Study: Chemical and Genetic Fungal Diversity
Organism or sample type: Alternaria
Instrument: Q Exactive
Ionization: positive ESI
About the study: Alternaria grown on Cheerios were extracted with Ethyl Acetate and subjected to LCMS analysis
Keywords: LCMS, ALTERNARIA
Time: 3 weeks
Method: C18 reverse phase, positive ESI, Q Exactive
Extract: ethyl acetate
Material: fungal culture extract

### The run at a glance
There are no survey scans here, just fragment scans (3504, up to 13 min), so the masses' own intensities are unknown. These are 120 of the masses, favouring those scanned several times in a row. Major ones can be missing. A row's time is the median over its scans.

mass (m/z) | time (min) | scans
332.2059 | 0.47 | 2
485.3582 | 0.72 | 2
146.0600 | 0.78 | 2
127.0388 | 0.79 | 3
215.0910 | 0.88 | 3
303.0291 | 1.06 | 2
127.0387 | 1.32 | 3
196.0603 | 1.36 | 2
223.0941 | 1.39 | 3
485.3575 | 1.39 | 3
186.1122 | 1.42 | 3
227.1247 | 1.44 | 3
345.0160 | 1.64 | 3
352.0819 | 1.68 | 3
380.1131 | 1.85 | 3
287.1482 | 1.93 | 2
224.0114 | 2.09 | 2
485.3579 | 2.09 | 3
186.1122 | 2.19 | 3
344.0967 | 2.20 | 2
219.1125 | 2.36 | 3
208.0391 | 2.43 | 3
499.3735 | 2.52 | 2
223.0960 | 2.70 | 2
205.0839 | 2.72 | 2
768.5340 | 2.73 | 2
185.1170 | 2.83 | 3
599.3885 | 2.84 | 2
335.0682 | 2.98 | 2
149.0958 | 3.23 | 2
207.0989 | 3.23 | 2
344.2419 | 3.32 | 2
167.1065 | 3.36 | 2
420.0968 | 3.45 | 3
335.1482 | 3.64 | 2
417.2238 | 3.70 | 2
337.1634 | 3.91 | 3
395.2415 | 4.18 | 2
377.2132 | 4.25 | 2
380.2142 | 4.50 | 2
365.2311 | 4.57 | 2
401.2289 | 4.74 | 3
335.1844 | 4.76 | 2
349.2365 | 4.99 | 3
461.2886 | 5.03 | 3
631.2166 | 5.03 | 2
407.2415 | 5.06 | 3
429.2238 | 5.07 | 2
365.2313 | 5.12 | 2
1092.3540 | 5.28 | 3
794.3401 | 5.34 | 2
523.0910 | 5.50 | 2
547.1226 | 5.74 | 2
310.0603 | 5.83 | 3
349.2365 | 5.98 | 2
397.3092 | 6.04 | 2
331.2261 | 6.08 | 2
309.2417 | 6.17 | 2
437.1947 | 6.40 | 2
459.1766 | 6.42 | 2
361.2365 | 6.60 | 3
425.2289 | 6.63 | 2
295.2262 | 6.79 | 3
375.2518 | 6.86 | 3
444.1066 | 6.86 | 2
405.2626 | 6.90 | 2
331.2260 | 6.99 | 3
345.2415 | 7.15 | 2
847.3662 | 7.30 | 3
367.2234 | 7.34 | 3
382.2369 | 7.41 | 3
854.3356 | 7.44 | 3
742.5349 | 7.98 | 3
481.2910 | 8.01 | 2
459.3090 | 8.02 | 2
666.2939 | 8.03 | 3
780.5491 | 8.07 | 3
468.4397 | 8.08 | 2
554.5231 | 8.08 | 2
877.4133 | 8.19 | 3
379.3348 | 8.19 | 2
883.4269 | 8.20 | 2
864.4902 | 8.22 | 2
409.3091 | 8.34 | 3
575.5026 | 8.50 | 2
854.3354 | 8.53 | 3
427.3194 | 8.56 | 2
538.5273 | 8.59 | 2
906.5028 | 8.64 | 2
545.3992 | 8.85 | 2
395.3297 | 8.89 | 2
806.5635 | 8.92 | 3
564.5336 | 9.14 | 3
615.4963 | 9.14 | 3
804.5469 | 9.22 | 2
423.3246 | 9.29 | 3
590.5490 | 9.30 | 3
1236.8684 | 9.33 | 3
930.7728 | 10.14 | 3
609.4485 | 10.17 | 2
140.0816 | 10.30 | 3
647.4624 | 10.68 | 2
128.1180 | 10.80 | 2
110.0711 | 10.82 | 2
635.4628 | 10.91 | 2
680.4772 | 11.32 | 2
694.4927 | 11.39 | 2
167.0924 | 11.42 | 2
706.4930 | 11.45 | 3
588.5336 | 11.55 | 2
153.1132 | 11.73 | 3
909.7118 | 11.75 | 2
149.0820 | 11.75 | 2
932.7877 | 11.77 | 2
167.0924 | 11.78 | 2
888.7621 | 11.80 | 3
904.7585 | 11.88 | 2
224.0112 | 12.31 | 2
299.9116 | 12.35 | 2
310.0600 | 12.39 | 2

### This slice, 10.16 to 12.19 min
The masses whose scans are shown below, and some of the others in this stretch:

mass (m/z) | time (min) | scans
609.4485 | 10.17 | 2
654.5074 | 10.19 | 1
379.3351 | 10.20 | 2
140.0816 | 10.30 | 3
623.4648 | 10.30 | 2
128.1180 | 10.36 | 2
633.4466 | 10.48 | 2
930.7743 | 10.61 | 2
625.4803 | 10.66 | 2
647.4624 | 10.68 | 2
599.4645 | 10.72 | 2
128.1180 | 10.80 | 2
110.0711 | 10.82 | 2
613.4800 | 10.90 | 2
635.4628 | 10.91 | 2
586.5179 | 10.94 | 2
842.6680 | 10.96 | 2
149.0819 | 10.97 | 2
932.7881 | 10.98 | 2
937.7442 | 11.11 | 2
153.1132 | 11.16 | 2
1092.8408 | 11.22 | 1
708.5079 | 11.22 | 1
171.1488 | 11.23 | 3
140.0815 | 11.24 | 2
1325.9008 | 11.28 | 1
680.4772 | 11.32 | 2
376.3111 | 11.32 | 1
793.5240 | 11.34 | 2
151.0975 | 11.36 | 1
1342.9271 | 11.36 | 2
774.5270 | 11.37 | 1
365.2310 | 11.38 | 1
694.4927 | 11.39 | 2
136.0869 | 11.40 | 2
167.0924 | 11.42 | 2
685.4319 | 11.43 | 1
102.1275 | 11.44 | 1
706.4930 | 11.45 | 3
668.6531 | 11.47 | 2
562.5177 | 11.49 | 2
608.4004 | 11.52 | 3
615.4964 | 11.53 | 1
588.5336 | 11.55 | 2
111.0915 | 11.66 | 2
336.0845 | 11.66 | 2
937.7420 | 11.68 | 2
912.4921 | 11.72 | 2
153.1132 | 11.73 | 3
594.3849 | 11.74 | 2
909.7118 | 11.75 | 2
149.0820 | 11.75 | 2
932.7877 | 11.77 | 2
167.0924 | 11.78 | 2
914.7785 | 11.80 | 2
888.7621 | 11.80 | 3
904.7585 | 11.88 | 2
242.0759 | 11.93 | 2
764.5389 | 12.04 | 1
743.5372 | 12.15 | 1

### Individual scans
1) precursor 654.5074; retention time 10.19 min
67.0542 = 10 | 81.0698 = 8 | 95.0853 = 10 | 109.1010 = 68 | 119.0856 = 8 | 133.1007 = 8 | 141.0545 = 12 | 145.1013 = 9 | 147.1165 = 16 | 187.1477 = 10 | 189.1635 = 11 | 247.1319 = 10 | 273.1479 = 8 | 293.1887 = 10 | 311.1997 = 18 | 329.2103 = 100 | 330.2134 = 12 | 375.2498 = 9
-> Likely formula C41H64O5 ([M+NH4]+, ion C41H68NO5+). (p = 0.81).
Peaks:
67.0542 = C5H7+
81.0698 = C6H9+
95.0853 = C7H11+
109.1010 = C8H13+
119.0856 = C9H11+
133.1007 = C10H13+
141.0545 = C7H9O3+
145.1013 = C11H13+
147.1165 = C11H15+
187.1477 = C14H19+
189.1635 = C14H21+
247.1319 = C15H19O3+
273.1479 = C17H21O3+
293.1887 = C21H25O+
311.1997 = C21H27O2+
329.2103 = C21H29O3+

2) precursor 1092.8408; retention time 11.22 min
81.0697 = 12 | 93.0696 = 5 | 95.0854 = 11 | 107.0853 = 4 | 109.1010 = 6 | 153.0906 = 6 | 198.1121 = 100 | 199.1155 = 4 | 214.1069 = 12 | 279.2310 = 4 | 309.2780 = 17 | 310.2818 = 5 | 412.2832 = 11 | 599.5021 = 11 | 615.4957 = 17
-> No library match. No confident formula. Small ions: 109.1010 C8H13+, 95.0854 C7H11+, 81.0697 C6H9+.

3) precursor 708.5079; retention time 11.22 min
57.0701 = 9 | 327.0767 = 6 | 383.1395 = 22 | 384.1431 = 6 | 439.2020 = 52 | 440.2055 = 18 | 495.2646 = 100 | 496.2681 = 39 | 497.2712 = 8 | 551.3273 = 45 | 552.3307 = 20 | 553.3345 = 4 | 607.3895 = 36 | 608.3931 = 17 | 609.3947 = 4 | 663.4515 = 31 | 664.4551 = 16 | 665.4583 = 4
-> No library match. No confident formula. Losses from the precursor: C2H7N to 663.4515. Small ions: 57.0701 C4H9+.

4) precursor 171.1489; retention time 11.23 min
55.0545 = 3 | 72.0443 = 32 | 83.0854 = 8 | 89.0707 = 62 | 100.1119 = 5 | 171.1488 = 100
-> Likely formula C9H18N2O ([M+H]+, ion C9H19N2O+). (p = 0.89).
Candidates for C9H18N2O [M+H]+, with the chance of each:
3-Cyclohexyl-1,1-dimethylurea, CN(C)C(=O)NC1CCCCC1 (0.28)
something else (0.72)
Peaks:
55.0545 = C4H7+ (loss of C5H12N2O)
72.0443 = C3H6NO+ (loss of C6H13N)
83.0854 = C6H11+ (loss of C3H8N2O)
89.0707 = C3H9N2O+ (loss of C6H10)
100.1119 = C6H14N+ (loss of C3H5NO)
171.1488 = precursor

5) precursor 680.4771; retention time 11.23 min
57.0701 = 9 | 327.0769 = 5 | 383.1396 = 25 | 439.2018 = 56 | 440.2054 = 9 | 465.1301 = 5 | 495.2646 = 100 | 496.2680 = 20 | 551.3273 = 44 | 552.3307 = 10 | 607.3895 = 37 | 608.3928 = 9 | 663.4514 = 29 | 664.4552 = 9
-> [M+NH4]+ of C42H63O4P, probably Tris(2,4-di-tert-butylphenyl)phosphate, CC(C)(C)c1ccc(OP(=O)(Oc2ccc(C(C)(C)C)cc2C(C)(C)C)Oc2ccc(C(C)(C)C)cc2C(C)(C)C)c(C(C)(C)C)c1. (p = 0.86). Class: Organic phosphoric acids and derivatives.
Candidates for C42H63O4P [M+NH4]+, with the chance of each:
Tris(2,4-di-tert-butylphenyl)phosphate, CC(C)(C)c1ccc(OP(=O)(Oc2ccc(C(C)(C)C)cc2C(C)(C)C)Oc2ccc(C(C)(C)C)cc2C(C)(C)C)c(C(C)(C)C)c1 (0.86)
something else (0.14)
Peaks:
57.0701 = C4H9+ (piece *C(C)(C)C)
327.0769 = C18H16O4P+
383.1396 = C22H24O4P+
439.2018 = C26H32O4P+
495.2646 = C30H40O4P+ (loss of C12H27N)
551.3273 = C34H48O4P+ (loss of C8H19N)
607.3895 = C38H56O4P+ (loss of C4H11N)
663.4514 = C42H64O4P+ (loss of NH3)

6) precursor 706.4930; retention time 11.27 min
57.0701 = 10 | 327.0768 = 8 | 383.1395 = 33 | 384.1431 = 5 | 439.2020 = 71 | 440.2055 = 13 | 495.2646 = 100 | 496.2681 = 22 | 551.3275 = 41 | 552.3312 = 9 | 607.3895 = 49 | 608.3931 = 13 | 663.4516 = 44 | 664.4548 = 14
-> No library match. Ranked ion formulas (unconfirmed): C46H64N3O3+ 0.33. Small ions: 57.0701 C4H9+.

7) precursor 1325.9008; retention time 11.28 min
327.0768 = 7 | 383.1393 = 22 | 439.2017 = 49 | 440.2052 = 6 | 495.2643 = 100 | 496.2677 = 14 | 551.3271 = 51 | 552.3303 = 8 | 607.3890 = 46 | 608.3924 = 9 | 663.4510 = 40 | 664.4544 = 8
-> [2M+H]+ of C42H63O4P, probably Tris(2,4-di-tert-butylphenyl)phosphate, CC(C)(C)c1ccc(OP(=O)(Oc2ccc(C(C)(C)C)cc2C(C)(C)C)Oc2ccc(C(C)(C)C)cc2C(C)(C)C)c(C(C)(C)C)c1. (p = 0.75). Class: Organic phosphoric acids and derivatives. This ion alone may not settle the call.
Peaks:
327.0768 = C18H16O4P+
383.1393 = C22H24O4P+
439.2017 = C26H32O4P+

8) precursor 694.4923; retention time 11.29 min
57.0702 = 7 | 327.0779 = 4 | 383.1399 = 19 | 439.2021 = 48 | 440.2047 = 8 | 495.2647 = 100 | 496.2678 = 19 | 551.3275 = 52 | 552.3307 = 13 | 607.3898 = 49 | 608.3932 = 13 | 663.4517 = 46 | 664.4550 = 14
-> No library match. No confident formula. Losses from the precursor: CH5N to 663.4517. Small ions: 57.0702 C4H9+.

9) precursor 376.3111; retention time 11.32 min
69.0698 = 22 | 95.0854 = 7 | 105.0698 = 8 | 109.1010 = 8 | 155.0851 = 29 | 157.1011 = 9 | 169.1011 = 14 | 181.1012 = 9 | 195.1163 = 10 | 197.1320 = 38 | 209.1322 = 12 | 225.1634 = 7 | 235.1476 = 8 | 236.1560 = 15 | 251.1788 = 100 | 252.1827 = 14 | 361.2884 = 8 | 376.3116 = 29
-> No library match. No confident formula. Small ions: 169.1011 C13H13+, 157.1011 C12H13+, 155.0851 C12H11+, 109.1010 C8H13+, 105.0698 C8H9+, 95.0854 C7H11+, 69.0698 C5H9+.

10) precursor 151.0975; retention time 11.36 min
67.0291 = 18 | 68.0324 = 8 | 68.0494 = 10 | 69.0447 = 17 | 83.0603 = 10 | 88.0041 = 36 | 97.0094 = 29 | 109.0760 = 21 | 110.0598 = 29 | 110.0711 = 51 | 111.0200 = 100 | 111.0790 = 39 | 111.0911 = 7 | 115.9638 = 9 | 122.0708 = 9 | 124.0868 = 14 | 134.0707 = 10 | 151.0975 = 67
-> Tentative composition C7H11N4+.

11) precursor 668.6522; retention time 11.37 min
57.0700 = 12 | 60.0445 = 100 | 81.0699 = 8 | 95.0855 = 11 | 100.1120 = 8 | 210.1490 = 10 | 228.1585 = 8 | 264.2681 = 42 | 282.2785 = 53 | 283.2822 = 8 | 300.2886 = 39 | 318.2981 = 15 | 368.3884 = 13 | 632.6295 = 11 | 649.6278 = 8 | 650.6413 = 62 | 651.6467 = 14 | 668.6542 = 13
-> Probably Cer 42:0;O3, C42H85NO4, as [M+H]+. (p = 0.72).
Peaks:
57.0700 = C4H9+
60.0445 = C2H6NO+
81.0699 = C6H9+
95.0855 = C7H11+
100.1120 = C6H14N+
210.1490 = C12H20NO2+
228.1585 = C12H22NO3+
264.2681 = C18H34N+
282.2785 = C18H36NO+
300.2886 = C18H38NO2+
368.3884 = C24H50NO+
650.6413 = C42H84NO3+ (loss of H2O)
668.6542 = precursor

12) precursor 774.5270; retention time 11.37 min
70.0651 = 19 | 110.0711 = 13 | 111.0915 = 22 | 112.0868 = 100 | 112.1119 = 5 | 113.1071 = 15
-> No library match. No confident formula. Small ions: 113.1071 C6H13N2+, 112.0868 C5H10N3+, 111.0915 C6H11N2+, 110.0711 C5H8N3+, 70.0651 C4H8N+. Often a marker: 70.0651 (proline immonium); isomers are possible.

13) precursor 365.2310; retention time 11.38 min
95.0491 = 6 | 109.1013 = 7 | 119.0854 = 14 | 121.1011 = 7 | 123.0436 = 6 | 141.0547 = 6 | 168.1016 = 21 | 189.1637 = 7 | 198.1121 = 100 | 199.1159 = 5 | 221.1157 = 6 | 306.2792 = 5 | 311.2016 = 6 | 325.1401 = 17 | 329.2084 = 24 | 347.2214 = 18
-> Likely formula C21H32O5 ([M+H]+, ion C21H33O5+). Some main peaks are unassigned, so the spectrum may be mixed.

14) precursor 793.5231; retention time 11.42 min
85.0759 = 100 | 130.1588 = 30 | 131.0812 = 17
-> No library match. No confident formula. Small ions: 131.0812 C5H11N2O2+, 130.1588 C8H20N+, 85.0759 C4H9N2+.

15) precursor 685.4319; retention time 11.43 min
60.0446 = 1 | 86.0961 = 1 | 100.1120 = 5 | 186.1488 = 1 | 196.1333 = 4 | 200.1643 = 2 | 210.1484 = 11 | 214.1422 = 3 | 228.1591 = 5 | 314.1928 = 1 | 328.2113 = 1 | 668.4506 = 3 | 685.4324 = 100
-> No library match. No confident formula. Small ions: 100.1120 C6H14N+, 86.0961 C5H12N+, 60.0446 C2H6NO+.

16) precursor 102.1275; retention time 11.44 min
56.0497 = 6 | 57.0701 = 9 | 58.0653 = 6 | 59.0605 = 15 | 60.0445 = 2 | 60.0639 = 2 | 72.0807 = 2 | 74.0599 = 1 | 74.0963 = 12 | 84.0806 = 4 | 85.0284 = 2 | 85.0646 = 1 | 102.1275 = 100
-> The ion is C6H16N+.

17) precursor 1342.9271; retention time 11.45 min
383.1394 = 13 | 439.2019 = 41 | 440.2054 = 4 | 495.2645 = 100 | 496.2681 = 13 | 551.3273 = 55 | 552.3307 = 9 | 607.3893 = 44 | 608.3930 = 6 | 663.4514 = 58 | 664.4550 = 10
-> Tentative composition C84H130NO8P2+. This ion alone may not settle the call.

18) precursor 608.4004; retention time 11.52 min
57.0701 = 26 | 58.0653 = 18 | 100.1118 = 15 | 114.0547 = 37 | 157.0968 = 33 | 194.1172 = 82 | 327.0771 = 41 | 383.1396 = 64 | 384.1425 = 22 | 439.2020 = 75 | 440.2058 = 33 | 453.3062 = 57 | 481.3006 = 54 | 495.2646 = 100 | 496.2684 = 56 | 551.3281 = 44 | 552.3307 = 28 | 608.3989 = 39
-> The ion is C31H54N5O7+.

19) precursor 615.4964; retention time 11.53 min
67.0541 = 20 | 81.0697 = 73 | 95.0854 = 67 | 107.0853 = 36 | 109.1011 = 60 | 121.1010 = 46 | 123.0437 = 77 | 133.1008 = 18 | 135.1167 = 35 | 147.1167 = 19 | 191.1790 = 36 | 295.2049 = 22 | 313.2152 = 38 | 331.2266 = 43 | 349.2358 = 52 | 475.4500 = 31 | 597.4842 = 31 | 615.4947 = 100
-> Likely formula C39H66O5 ([M+H]+, ion C39H67O5+). This scan alone may not settle the call. (p = 0.75).
Peaks:
67.0541 = C5H7+
81.0697 = C6H9+
95.0854 = C7H11+
107.0853 = C8H11+
109.1011 = C8H13+
121.1010 = C9H13+
123.0437 = C7H7O2+
133.1008 = C10H13+
135.1167 = C10H15+
147.1167 = C11H15+
191.1790 = C14H23+
295.2049 = C21H27O+
313.2152 = C21H29O2+
331.2266 = C21H31O3+
349.2358 = C21H33O4+
475.4500 = C32H59O2+ (loss of C7H8O3)
615.4947 = precursor

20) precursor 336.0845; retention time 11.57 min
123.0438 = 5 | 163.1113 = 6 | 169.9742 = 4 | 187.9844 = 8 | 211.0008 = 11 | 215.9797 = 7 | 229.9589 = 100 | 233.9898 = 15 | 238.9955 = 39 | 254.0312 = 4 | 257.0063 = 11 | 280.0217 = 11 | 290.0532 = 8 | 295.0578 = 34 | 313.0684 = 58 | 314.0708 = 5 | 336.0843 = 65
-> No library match. No confident formula. Losses from the precursor: C4H8 to 280.0217. Small ions: 123.0438 C7H7O2+.

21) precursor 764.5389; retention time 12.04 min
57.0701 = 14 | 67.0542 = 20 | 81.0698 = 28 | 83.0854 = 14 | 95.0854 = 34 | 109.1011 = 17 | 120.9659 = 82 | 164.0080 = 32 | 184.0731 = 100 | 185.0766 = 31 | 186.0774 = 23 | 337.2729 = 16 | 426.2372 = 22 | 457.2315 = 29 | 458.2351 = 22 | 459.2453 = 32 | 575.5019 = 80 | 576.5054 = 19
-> The ion is best explained as C40H79NO10P+.
Peaks:
57.0701 = C4H9+
67.0542 = C5H7+
81.0698 = C6H9+
83.0854 = C6H11+
95.0854 = C7H11+
109.1011 = C8H13+
184.0731 = C5H15NO4P+
337.2729 = C21H37O3+
575.5019 = C37H67O4+

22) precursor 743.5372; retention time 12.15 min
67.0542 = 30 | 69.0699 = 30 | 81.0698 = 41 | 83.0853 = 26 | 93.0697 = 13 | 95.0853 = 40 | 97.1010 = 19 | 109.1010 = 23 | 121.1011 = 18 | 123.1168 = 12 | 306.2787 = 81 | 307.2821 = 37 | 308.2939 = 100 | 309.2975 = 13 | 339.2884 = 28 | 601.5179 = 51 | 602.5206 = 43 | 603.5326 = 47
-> Probably PE 36:3, C41H76NO8P, as [M+H]+. What was isolated is the M+1 isotope of that ion. (p = 0.87)

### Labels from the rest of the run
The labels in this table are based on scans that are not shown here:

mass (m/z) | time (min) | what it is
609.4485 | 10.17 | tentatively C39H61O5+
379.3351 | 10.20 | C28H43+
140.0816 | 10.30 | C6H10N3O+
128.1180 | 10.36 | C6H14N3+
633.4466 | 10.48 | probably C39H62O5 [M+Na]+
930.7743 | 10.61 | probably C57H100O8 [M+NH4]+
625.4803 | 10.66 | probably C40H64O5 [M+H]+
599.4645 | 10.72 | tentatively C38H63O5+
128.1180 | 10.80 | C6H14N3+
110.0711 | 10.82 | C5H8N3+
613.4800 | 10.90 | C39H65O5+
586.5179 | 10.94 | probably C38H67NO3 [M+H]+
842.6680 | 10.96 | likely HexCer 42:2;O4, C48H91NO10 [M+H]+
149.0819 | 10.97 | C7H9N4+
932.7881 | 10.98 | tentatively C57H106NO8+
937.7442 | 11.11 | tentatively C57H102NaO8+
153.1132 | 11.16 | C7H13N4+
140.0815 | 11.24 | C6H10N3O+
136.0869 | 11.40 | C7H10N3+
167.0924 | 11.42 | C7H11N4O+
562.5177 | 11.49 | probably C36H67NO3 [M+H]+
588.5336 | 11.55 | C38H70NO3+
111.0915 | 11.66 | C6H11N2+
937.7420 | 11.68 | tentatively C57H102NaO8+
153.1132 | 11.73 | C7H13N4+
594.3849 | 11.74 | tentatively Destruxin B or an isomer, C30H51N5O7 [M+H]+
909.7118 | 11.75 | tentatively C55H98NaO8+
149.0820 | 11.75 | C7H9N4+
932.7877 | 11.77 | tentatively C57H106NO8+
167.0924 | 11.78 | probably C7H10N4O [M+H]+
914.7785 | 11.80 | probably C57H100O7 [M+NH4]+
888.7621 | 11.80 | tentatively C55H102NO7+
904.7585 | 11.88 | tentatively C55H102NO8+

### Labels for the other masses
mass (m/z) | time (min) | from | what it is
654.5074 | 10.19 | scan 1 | probably C41H64O5 [M+NH4]+
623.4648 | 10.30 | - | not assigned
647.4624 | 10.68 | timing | probably [M+Na]+ of the molecule that gives 625.4803 (C40H64O5)
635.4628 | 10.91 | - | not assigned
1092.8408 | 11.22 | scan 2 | not assigned
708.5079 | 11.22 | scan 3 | not assigned
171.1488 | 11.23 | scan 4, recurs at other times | probably C9H18N2O [M+H]+ (perhaps background, or a peak's tail)
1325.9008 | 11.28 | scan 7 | likely Tris(2,4-di-tert-butylphenyl)phosphate, C42H63O4P [2M+H]+, usually a lab contaminant
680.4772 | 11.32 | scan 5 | likely Tris(2,4-di-tert-butylphenyl)phosphate, C42H63O4P [M+NH4]+, usually a lab contaminant
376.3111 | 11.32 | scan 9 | not assigned
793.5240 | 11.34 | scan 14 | not assigned
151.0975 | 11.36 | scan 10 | tentatively C7H11N4+
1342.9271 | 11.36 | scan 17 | tentatively C84H130NO8P2+
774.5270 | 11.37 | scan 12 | not assigned
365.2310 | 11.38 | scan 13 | probably C21H32O5 [M+H]+ (the spectrum may be mixed)
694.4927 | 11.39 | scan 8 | not assigned
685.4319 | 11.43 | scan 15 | not assigned
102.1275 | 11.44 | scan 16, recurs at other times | probably C6H16N+ (perhaps background, or a peak's tail)
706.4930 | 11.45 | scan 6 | not assigned
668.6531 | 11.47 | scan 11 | likely Cer 42:0;O3, C42H85NO4 [M+H]+
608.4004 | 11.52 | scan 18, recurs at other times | probably C31H54N5O7+ (perhaps background, or a peak's tail)
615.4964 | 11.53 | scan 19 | probably C39H66O5 [M+H]+
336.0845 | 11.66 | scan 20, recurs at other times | not assigned (perhaps background, or a peak's tail)
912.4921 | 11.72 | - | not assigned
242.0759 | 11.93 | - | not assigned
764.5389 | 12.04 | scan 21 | C40H79NO10P+
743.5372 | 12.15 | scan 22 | perhaps an isotope peak of C41H77NO8P+

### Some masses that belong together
- At 10.66 min, 2 masses probably come from one molecule, C40H64O5: 625.4803 [M+H]+ and 647.4624 [M+Na]+.